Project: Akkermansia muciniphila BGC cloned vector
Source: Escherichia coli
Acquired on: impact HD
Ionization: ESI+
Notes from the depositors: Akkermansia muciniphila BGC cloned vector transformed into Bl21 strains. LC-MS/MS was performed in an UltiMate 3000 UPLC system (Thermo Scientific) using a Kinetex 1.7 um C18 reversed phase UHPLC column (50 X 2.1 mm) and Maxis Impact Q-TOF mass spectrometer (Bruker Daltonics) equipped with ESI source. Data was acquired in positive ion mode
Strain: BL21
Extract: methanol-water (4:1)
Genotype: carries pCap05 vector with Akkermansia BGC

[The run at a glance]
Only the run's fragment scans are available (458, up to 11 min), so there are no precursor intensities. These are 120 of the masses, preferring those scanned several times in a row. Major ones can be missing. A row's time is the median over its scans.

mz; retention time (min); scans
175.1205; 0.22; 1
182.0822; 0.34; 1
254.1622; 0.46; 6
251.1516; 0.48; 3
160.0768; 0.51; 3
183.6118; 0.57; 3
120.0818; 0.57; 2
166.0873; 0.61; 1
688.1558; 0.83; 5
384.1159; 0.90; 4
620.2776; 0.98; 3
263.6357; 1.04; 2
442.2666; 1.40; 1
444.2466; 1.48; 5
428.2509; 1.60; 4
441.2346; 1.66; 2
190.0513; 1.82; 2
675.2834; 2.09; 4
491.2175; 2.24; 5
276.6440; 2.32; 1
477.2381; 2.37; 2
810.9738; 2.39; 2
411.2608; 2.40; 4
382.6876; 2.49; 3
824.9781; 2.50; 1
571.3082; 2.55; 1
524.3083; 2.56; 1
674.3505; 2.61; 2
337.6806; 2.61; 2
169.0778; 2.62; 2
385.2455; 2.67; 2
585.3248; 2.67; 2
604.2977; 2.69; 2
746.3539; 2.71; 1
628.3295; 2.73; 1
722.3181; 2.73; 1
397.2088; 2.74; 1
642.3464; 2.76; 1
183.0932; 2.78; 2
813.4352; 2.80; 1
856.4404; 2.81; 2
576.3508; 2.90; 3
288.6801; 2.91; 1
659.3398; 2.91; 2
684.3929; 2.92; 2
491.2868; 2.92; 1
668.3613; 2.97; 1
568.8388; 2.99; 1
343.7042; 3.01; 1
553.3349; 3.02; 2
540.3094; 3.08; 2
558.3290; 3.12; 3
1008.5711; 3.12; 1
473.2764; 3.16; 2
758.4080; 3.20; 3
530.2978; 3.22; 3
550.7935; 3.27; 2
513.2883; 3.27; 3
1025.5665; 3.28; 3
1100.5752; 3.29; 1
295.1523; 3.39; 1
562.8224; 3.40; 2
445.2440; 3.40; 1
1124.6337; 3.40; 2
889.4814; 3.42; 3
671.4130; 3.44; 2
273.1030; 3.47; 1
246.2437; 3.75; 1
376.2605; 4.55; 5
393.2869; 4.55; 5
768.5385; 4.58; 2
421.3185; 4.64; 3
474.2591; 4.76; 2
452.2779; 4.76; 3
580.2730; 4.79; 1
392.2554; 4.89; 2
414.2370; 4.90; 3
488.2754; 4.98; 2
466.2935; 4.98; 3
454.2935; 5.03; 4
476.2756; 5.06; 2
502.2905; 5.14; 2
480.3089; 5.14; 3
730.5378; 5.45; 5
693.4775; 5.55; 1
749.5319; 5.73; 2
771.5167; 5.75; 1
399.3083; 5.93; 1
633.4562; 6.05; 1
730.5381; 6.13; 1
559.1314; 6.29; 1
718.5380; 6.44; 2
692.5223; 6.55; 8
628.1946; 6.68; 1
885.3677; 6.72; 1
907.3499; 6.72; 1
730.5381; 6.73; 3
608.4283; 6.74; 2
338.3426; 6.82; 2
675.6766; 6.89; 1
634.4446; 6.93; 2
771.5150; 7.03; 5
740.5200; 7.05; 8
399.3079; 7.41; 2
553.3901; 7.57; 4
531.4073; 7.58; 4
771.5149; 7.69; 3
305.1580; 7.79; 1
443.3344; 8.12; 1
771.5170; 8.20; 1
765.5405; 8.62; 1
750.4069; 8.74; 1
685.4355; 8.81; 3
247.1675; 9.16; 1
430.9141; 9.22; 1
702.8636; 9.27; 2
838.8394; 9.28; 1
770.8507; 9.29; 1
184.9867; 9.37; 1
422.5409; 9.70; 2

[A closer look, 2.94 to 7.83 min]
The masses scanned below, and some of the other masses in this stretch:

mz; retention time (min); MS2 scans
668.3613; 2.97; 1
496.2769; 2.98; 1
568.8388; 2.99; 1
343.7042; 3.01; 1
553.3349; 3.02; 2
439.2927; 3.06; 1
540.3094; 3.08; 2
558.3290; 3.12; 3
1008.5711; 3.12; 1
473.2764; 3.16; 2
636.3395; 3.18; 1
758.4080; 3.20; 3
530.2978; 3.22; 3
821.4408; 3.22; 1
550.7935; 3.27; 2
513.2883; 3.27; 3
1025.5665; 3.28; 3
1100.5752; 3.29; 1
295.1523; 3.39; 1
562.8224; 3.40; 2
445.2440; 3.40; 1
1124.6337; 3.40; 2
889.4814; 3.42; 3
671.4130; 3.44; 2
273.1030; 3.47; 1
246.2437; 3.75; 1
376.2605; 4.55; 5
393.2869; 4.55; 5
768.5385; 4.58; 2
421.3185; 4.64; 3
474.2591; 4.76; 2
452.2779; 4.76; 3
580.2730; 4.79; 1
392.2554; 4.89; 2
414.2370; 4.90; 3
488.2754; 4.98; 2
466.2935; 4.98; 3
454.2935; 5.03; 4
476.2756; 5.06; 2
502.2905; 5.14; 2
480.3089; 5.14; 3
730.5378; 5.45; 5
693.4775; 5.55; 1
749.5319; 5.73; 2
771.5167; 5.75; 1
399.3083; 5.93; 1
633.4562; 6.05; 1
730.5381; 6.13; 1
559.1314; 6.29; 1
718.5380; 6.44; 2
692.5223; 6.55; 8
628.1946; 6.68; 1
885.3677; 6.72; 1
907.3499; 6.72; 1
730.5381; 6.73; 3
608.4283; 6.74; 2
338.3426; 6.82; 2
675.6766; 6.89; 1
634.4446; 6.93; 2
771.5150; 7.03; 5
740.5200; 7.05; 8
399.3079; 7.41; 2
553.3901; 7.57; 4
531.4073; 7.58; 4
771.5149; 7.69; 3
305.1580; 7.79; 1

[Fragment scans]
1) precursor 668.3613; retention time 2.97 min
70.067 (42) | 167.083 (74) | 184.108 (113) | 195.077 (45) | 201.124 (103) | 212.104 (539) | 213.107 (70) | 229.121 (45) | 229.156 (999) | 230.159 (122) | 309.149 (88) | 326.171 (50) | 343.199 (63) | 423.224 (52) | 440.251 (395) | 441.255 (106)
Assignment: Ion C30H50N7O10+, likely [M+H]+ of C30H49N7O10; structure open. Estimated probability 1.00.
Peak formulas, by exact mass: 70.067: C4H8N+; 167.083: C8H11N2O2+; 184.108: C8H14N3O2+; 195.077: C9H11N2O3+; 201.124: C9H17N2O3+; 212.104: C9H14N3O3+; 229.156: C11H21N2O3+

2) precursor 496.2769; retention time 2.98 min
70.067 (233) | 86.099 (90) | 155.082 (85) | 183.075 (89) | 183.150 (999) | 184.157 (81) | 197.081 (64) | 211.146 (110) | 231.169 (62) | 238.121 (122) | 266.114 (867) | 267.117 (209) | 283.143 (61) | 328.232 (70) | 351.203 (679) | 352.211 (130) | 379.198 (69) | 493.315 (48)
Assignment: Ion C23H38N5O7+, likely [M+H]+ of C23H37N5O7; structure open. Estimated probability 0.97.
Structure candidates for C23H37N5O7 [M+H]+, most likely first: CCC(C)C(NC(=O)C1CCCN1C(=O)CNC(=O)C1CCC(=O)N1)C(=O)NC(C(=O)O)C(C)C (in silico) 15%; CC(C)CC(NC(=O)C1CCCN1C(=O)CNC(=O)C1CCC(=O)N1)C(=O)NC(C(=O)O)C(C)C (in silico) 4%; none of these 81%
Peak formulas, by exact mass: 70.067: C4H8N+; 86.099: C5H12N+; 155.082: C7H11N2O2+; 183.150: C10H19N2O+; 184.157: C8H18N5+; 197.081: C10H13O4+; 211.146: C11H19N2O2+; 238.121: C11H16N3O3+; 283.143: C12H19N4O4+; 328.232: C21H30NO2+; 352.211: C14H30N3O7+; 379.198: C18H27N4O5+

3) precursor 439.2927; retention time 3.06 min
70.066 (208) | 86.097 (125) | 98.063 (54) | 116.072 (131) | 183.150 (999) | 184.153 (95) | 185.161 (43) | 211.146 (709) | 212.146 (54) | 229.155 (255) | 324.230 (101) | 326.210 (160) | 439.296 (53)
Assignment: Ion C22H39N4O5+, likely [M+H]+ of C22H38N4O5; structure open. Estimated probability 0.97.
Structure candidates for C22H38N4O5 [M+H]+, most likely first: CC(C)CC(N)C(=O)N1CCCC1C(=O)NC(CC(C)C)C(=O)N1CCCC1C(=O)O (in silico) 7%; CCC(C)C(N)C(=O)N1CCCC1C(=O)NC(CC(C)C)C(=O)N1CCCC1C(=O)O (in silico) 4%; CCC(C)C(NC(=O)C1CCCN1C(=O)C(N)CC(C)C)C(=O)N1CCCC1C(=O)O (in silico) 3%; none of these 86%
Peak formulas, by exact mass: 70.066: C4H8N+; 86.097: C5H12N+; 116.072: C5H10NO2+; 183.150: C10H19N2O+; 211.146: C11H19N2O2+; 212.146: C15H18N+; 229.155: C11H21N2O3+; 324.230: C17H30N3O3+; 326.210: C16H28N3O4+; 439.296: C22H39N4O5+ precursor

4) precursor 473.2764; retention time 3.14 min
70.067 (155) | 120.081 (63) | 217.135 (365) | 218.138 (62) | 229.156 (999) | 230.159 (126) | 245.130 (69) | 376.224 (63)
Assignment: Ion C25H37N4O5+, likely [M+H]+ of C25H36N4O5; structure open. Estimated probability 0.99.
Structure candidates for C25H36N4O5 [M+H]+, most likely first: CCC(C)C(NC(=O)C1CCCN1C(=O)C(Cc1ccccc1)NC(=O)C1CCCN1)C(=O)O (in silico) 19%; CC(C)CC(NC(=O)C1CCCN1C(=O)C(Cc1ccccc1)NC(=O)C1CCCN1)C(=O)O (in silico) 3%; none of these 78%
Peak formulas, by exact mass: 70.067: C4H8N+; 120.081: C8H10N+; 217.135: C13H17N2O+; 229.156: C11H21N2O3+; 245.130: C14H17N2O2+; 376.224: C20H30N3O4+ (loss of C5H7NO)

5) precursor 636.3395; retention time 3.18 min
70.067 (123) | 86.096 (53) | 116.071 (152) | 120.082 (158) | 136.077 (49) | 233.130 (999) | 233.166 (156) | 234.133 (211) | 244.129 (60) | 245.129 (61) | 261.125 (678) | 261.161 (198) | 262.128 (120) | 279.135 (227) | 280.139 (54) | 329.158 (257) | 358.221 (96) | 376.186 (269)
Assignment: Ion C34H46N5O7+, likely [M+H]+ of C34H45N5O7; structure open. Estimated probability 0.97.
Structure candidates for C34H45N5O7 [M+H]+, most likely first: CCC(C)C(NC(=O)C(N)Cc1ccccc1)C(=O)N1CCCC1C(=O)NC(Cc1ccc(O)cc1)C(=O)N1CCCC1C(=O)O (in silico) 7%; CC(C)CC(NC(=O)C(N)Cc1ccccc1)C(=O)N1CCCC1C(=O)NC(Cc1ccc(O)cc1)C(=O)N1CCCC1C(=O)O (in silico) 5%; none of these 88%
Peak formulas, by exact mass: 70.067: C4H8N+; 86.096: C5H12N+; 116.071: C5H10NO2+; 120.082: C8H10N+; 136.077: C8H10NO+; 233.130: C13H17N2O2+; 233.166: C14H21N2O+; 261.125: C14H17N2O3+; 261.161: C15H21N2O2+; 329.158: C23H21O2+; 358.221: C25H28NO+

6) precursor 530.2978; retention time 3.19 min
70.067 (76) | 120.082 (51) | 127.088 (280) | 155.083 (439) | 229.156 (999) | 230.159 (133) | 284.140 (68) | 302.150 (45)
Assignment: Ion C27H40N5O6+, likely [M+H]+ of C27H39N5O6; structure open. Estimated probability 1.00. Likely class: Polypeptides.
Structure candidates for C27H39N5O6 [M+H]+, most likely first: CCC(C)C(NC(=O)C1CCCN1C(=O)C(Cc1ccccc1)NC(=O)C1CCCN1C(=O)CN)C(=O)O 49%; CC(C)CC(NC(=O)C1CCCN1C(=O)C(Cc1ccccc1)NC(=O)C1CCCN1C(=O)CN)C(=O)O 21%; none of these 30%
Peak formulas, by exact mass: 70.067: C4H8N+; 120.082: C8H10N+; 127.088: C6H11N2O+; 155.083: C7H11N2O2+; 229.156: C11H21N2O3+

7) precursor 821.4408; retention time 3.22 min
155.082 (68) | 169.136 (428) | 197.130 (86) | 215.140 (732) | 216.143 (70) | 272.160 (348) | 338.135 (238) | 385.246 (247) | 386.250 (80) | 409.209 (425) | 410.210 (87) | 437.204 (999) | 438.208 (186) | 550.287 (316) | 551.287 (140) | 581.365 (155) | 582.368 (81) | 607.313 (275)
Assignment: Ion C38H61N8O12+, likely [M+H]+ of C38H60N8O12; structure open. Estimated probability 0.93.
Structure candidates for C38H60N8O12 [M+H]+, most likely first: CC(C)CC(NC(=O)C(NC(=O)C1CCCN1C(=O)C(CCC(=O)O)NC(=O)C1CCC(=O)N1)C(C)C)C(=O)NCC(=O)N1CCCC1C(=O)NC(C(=O)O)C(C)C (in silico) 20%; none of these 80%
Peak formulas, by exact mass: 169.136: C9H17N2O+

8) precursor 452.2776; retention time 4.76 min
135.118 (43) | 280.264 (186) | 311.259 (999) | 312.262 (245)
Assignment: lysophosphatidylethanolamine; LPE 16:1; C21H42NO7P; [M+H]+. The chain is known only by its carbons and double bonds.
Peak formulas, by exact mass: 135.118: C10H15+; 280.264: C18H34NO+; 311.259: C19H35O3+

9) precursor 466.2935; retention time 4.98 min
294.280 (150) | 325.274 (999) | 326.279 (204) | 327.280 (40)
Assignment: Lipid: LPE 17:1 (C22H44NO7P, [M+H]+). Double-bond position and branching are not determined.
Peak formulas, by exact mass: 294.280: C19H36NO+; 325.274: C20H37O3+

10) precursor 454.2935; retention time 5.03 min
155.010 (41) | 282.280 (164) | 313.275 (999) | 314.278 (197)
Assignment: Lipid: LPE 16:0 (C21H44NO7P, [M+H]+). Branching and the place of the chain on the backbone are not determined.
Peak formulas, by exact mass: 155.010: C3H8O5P+; 282.280: C18H36NO+; 313.275: C19H37O3+

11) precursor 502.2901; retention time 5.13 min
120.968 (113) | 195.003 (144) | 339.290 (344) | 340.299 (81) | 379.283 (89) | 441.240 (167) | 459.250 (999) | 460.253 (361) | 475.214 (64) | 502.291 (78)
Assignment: Lipid LPE 18:1 (C23H46NO7P, [M+Na]+), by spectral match. Double-bond position and branching are not determined.
Peak formulas, by exact mass: 379.283: C21H40NaO4+; 441.240: C21H39NaO6P+ (loss of C2H7NO); 459.250: C21H41NaO7P+ (loss of C2H5N); 502.291: C23H46NNaO7P+ precursor

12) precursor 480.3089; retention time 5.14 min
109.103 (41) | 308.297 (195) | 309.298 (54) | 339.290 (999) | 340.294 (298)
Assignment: Elutes with scan 11, and the two masses fit one molecule, C23H46NO7P, as [M+Na]+ there and [M+H]+ here. Level 3: LPE 18:1 | C23H46NO7P | [M+H]+. The chain is known only by its carbons and double bonds.
Peak formulas, by exact mass: 109.103: C8H13+; 308.297: C20H38NO+; 339.290: C21H39O3+

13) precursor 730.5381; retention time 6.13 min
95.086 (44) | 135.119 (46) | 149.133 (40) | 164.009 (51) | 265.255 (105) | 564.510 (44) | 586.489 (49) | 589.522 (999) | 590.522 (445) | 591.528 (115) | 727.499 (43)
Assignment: [M+H]+ of PE 35:2, C40H76NO8P (rule-based lipid annotation).
Peak formulas, by exact mass: 95.086: C7H11+; 135.119: C10H15+; 149.133: C11H17+; 265.255: C18H33O+; 586.489: C37H64NO4+; 589.522: C38H69O4+

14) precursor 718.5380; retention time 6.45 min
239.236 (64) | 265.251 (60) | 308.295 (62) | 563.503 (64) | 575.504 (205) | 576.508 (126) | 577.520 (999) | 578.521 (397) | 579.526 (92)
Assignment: Fragments are those of a phosphatidylethanolamine. Mass fits PE 34:1, C39H76NO8P, as [M+H]+. Only the total of carbons and double bonds is known.
Peak formulas, by exact mass: 239.236: C16H31O+; 308.295: C20H38NO+

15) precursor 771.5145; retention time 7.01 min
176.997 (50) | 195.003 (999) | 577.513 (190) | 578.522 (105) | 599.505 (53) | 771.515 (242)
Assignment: Ion formula probably C40H77NaO10P+.

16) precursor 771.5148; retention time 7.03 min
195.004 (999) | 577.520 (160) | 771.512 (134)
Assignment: Ion formula probably C40H77NaO10P+.
Peak formulas, by exact mass: 195.004: C3H9NaO6P+

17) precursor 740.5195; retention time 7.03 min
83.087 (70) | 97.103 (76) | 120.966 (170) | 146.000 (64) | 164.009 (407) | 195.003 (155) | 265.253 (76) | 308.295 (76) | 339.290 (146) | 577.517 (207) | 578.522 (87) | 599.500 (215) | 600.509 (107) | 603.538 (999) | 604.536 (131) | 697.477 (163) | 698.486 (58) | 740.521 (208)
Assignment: Likely the lipid PE 34:1 (C39H76NO8P, [M+Na]+). This ion alone may not settle the call. Estimated probability 0.85.
Peak formulas, by exact mass: 83.087: C6H11+; 97.103: C7H13+; 164.009: C2H8NNaO4P+; 603.538: C37H72NaO4+; 697.477: C37H71NaO8P+ (loss of C2H5N); 698.486: C36H70NNaO8P+ (loss of C3H6); 740.521: C39H76NNaO8P+ precursor

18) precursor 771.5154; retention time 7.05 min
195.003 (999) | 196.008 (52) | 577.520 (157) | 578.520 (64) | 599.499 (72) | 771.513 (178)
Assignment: Ion C40H77NaO10P+, likely [M+Na]+ of C40H77O10P; structure open. Estimated probability 0.89.

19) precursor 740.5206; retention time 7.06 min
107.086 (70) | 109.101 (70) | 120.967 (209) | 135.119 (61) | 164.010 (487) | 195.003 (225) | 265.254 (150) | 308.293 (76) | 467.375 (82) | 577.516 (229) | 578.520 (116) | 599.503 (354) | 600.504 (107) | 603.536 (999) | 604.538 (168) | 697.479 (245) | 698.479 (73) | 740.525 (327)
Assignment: Likely the lipid PE 34:1 (C39H76NO8P, [M+Na]+). This ion alone may not settle the call. Estimated probability 0.85.
Peak formulas, by exact mass: 135.119: C10H15+; 195.003: C3H9NaO6P+; 308.293: C18H39NNaO+; 599.503: C37H68NaO4+; 697.479: C37H71NaO8P+ (loss of C2H5N); 698.479: C36H70NNaO8P+ (loss of C3H6); 740.525: C39H76NNaO8P+ precursor

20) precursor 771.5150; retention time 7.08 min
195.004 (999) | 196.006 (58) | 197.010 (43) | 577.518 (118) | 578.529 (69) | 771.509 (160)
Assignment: Ion C40H77NaO10P+, likely [M+Na]+ of C40H77O10P; structure open. Estimated probability 0.89.
Peak formulas, by exact mass: 195.004: C3H9NaO6P+

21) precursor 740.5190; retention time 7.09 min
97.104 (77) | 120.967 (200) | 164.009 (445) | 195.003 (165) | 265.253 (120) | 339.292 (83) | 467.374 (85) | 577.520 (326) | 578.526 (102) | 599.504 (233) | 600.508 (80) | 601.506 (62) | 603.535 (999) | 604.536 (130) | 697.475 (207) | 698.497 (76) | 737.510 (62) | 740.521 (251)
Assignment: A weak lead: PE 34:1, C39H76NO8P, [M+Na]+. This ion alone may not settle the call. Estimated probability 0.67.
Peak formulas, by exact mass: 97.104: C7H13+; 164.009: C2H8NNaO4P+; 195.003: C3H9NaO6P+; 599.504: C37H68NaO4+; 740.521: C39H76NNaO8P+ precursor

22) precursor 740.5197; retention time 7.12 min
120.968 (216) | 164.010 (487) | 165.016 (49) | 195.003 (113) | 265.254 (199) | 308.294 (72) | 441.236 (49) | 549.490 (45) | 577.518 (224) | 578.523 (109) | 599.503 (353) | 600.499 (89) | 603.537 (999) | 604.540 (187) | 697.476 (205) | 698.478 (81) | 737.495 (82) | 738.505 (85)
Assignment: Likely the lipid PE 34:1 (C39H76NO8P, [M+Na]+). This ion alone may not settle the call. Estimated probability 0.87.
Peak formulas, by exact mass: 164.010: C2H8NNaO4P+; 165.016: C6H6NaO4+; 599.503: C37H68NaO4+; 603.537: C37H72NaO4+; 697.476: C37H71NaO8P+ (loss of C2H5N)

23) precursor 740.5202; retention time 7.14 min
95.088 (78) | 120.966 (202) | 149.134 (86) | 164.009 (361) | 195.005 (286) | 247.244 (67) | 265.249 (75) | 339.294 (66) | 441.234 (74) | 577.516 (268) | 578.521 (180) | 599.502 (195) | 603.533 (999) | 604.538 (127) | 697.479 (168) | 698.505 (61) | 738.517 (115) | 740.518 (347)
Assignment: A weak lead: PE 34:1, C39H76NO8P, [M+Na]+. Estimated probability 0.68.
Peak formulas, by exact mass: 149.134: C11H17+; 164.009: C2H8NNaO4P+; 265.249: C16H34NaO+; 697.479: C37H71NaO8P+ (loss of C2H5N); 740.518: C39H76NNaO8P+ precursor

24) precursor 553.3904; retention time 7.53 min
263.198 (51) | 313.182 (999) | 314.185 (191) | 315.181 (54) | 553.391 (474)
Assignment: Ion C30H58NaO5S+, likely [M+Na]+ of C30H58O5S; structure open. Estimated probability 0.71.
Structure candidates for C30H58O5S [M+Na]+, most likely first: Didodecyl 3,3'-sulphinylbispropionate, CCCCCCCCCCCCOC(=O)CC[S+]([O-])CCC(=O)OCCCCCCCCCCCC 37%; none of these 63%
Peak formulas, by exact mass: 263.198: C15H28NaO2+; 313.182: C15H30NaO3S+; 553.391: C30H58NaO5S+ precursor

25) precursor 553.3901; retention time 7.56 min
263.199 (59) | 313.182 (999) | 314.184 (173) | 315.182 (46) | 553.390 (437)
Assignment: Ion C30H58NaO5S+, likely [M+Na]+ of C30H58O5S; structure open. Estimated probability 0.71.
Structure candidates for C30H58O5S [M+Na]+, most likely first: Didodecyl 3,3'-sulphinylbispropionate, CCCCCCCCCCCCOC(=O)CC[S+]([O-])CCC(=O)OCCCCCCCCCCCC 37%; none of these 63%
Peak formulas, by exact mass: 263.199: C15H28NaO2+; 313.182: C15H30NaO3S+; 553.390: C30H58NaO5S+ precursor

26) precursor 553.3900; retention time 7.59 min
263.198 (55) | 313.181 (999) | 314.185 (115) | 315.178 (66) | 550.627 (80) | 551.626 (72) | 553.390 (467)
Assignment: Ion C30H58NaO5S+, likely [M+Na]+ of C30H58O5S; structure open. Estimated probability 0.70.
Structure candidates for C30H58O5S [M+Na]+, most likely first: Didodecyl 3,3'-sulphinylbispropionate, CCCCCCCCCCCCOC(=O)CC[S+]([O-])CCC(=O)OCCCCCCCCCCCC 37%; none of these 63%
Peak formulas, by exact mass: 263.198: C15H28NaO2+; 313.181: C15H30NaO3S+; 553.390: C30H58NaO5S+ precursor

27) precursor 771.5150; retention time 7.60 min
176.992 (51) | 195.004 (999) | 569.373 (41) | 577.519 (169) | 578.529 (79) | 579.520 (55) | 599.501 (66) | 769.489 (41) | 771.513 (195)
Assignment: Ion C40H77NaO10P+, likely [M+Na]+ of C40H77O10P; structure open. Estimated probability 0.89.
Peak formulas, by exact mass: 195.004: C3H9NaO6P+; 771.513: C40H77NaO10P+ precursor

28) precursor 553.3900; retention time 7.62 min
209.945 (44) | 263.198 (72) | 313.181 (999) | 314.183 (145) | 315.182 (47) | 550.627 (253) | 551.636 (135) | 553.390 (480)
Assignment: Ion formula probably C30H58NaO5S+. Estimated probability 0.71.
Structure candidates for C30H58O5S [M+Na]+, most likely first: Didodecyl 3,3'-sulphinylbispropionate, CCCCCCCCCCCCOC(=O)CC[S+]([O-])CCC(=O)OCCCCCCCCCCCC 37%; none of these 63%
Peak formulas, by exact mass: 263.198: C15H28NaO2+; 313.181: C15H30NaO3S+; 553.390: C30H58NaO5S+ precursor

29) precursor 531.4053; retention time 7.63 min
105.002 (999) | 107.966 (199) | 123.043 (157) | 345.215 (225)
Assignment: Comes out with scan 24, and the two masses fit one molecule, C30H58O5S, as [M+Na]+ there and [M+H]+ here. So this ion is probably C30H59O5S+.
Structure candidates for C30H58O5S [M+H]+, most likely first: Didodecyl 3,3'-sulphinylbispropionate, CCCCCCCCCCCCOC(=O)CC[S+]([O-])CCC(=O)OCCCCCCCCCCCC 43%; none of these 57%
Peak formulas, by exact mass: 105.002: C3H5O2S+; 345.215: C18H33O4S+

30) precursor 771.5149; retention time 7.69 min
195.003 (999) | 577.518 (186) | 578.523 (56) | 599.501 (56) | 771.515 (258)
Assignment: Ion C40H77NaO10P+, likely [M+Na]+ of C40H77O10P; structure open. Estimated probability 0.89. Likely class: Glycerophospholipids.
Peak formulas, by exact mass: 195.003: C3H9NaO6P+; 771.515: C40H77NaO10P+ precursor

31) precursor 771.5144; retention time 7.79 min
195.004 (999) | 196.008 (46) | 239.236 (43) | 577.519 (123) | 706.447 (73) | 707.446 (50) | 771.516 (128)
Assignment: Ion formula probably C40H77NaO10P+.
Peak formulas, by exact mass: 195.004: C3H9NaO6P+; 771.516: C40H77NaO10P+ precursor

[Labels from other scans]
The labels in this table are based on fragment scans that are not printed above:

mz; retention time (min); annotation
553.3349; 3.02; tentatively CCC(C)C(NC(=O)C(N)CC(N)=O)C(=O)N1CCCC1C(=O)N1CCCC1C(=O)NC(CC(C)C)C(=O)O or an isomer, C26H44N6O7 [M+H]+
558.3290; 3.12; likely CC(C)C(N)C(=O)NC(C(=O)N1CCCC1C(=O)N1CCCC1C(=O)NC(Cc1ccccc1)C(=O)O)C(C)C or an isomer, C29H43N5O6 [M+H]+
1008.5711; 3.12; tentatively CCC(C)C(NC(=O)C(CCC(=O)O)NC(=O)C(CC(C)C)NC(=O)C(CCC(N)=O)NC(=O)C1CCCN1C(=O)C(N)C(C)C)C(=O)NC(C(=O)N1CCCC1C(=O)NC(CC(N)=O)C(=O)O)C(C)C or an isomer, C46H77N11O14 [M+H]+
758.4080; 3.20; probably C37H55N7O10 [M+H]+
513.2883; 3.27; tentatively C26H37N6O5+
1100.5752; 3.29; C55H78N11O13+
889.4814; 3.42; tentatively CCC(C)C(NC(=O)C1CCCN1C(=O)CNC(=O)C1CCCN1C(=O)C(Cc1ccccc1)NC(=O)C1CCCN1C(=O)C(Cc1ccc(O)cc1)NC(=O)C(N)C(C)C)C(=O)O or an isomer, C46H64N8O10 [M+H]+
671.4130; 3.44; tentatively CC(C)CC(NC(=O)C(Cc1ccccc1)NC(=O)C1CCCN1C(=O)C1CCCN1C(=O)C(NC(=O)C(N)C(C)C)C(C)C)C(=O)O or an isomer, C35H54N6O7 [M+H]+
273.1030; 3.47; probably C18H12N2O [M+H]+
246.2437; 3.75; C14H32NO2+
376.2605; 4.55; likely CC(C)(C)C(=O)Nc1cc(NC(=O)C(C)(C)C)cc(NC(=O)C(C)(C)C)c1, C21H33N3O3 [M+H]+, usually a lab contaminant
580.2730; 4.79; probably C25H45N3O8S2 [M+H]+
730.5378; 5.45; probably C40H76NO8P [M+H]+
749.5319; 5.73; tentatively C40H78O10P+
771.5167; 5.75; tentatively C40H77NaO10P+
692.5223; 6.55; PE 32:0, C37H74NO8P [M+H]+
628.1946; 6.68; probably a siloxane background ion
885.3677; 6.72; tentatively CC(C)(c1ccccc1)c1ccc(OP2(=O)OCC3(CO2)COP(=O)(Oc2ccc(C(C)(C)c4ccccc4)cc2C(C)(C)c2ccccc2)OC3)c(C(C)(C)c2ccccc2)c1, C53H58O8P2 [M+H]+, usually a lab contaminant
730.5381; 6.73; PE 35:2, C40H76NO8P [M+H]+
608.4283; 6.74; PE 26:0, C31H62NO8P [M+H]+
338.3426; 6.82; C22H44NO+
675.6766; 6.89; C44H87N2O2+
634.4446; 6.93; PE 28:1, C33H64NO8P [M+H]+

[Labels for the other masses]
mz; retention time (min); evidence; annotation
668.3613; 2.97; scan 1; probably C30H49N7O10 [M+H]+
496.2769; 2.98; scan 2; probably C23H37N5O7 [M+H]+
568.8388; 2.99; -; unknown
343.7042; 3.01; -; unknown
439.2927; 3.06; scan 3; probably C22H38N4O5 [M+H]+
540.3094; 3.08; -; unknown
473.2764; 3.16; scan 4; probably C25H36N4O5 [M+H]+
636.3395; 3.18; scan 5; probably C34H45N5O7 [M+H]+
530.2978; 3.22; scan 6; probably C27H39N5O6 [M+H]+
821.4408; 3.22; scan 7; probably C38H60N8O12 [M+H]+
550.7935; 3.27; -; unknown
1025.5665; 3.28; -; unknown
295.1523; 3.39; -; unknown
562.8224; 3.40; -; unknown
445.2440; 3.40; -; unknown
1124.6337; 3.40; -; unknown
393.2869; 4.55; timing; probably [M+NH4]+ of the molecule that gives 376.2605 (C21H33N3O3), usually a lab contaminant
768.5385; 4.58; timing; probably [2M+NH4]+ of the molecule that gives 376.2605 (C21H33N3O3), usually a lab contaminant
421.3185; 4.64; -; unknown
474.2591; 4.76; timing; probably [M+Na]+ of the molecule that gives 452.2779 (LPE 16:1)
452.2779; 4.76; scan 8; LPE 16:1, C21H42NO7P [M+H]+
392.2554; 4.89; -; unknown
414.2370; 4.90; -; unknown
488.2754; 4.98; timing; probably [M+Na]+ of the molecule that gives 466.2935 (LPE 17:1)
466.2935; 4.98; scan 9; LPE 17:1, C22H44NO7P [M+H]+
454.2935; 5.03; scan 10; LPE 16:0, C21H44NO7P [M+H]+
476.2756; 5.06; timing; probably [M+Na]+ of the molecule that gives 454.2935 (LPE 16:0)
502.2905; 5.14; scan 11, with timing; probably [M+Na]+ of the molecule that gives 480.3089 (LPE 18:1)
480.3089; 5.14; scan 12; LPE 18:1, C23H46NO7P [M+H]+
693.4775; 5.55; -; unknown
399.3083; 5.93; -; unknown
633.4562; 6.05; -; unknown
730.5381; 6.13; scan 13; PE 35:2, C40H76NO8P [M+H]+
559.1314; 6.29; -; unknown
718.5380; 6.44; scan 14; PE 34:1, C39H76NO8P [M+H]+
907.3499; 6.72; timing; probably [M+Na]+ of the molecule that gives 885.3677 (C53H58O8P2), usually a lab contaminant
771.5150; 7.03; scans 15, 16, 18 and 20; probably C40H77O10P [M+Na]+
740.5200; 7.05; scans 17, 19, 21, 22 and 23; likely PE 34:1, C39H76NO8P [M+Na]+
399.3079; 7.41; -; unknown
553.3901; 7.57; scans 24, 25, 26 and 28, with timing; probably [M+Na]+ of the molecule that gives 531.4073 (C30H58O5S)
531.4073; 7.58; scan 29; probably C30H58O5S [M+H]+
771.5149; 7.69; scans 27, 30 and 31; probably C40H77O10P [M+Na]+
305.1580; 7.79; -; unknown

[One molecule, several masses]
- At 4.55 min, 3 masses probably come from one molecule, likely CC(C)(C)C(=O)Nc1cc(NC(=O)C(C)(C)C)cc(NC(=O)C(C)(C)C)c1 (C21H33N3O3), usually a lab contaminant: 376.2605 [M+H]+, 393.2869 [M+NH4]+ and 768.5385 [2M+NH4]+.
- At 4.76 min, 2 masses probably come from one molecule, LPE 16:1 (C21H42NO7P): 452.2779 [M+H]+ and 474.2591 [M+Na]+.
- At 4.98 min, 2 masses probably come from one molecule, LPE 17:1 (C22H44NO7P): 466.2935 [M+H]+ and 488.2754 [M+Na]+.
- At 5.03 min, 2 masses probably come from one molecule, LPE 16:0 (C21H44NO7P): 454.2935 [M+H]+ and 476.2756 [M+Na]+.
- At 5.14 min, 2 masses probably come from one molecule, LPE 18:1 (C23H46NO7P): 480.3089 [M+H]+ and 502.2905 [M+Na]+.
- At 6.72 min, 2 masses probably come from one molecule, tentatively CC(C)(c1ccccc1)c1ccc(OP2(=O)OCC3(CO2)COP(=O)(Oc2ccc(C(C)(C)c4ccccc4)cc2C(C)(C)c2ccccc2)OC3)c(C(C)(C)c2ccccc2)c1 (C53H58O8P2), usually a lab contaminant: 885.3677 [M+H]+ and 907.3499 [M+Na]+.
- At 7.58 min, 2 masses probably come from one molecule, C30H58O5S: 531.4073 [M+H]+ and 553.3901 [M+Na]+.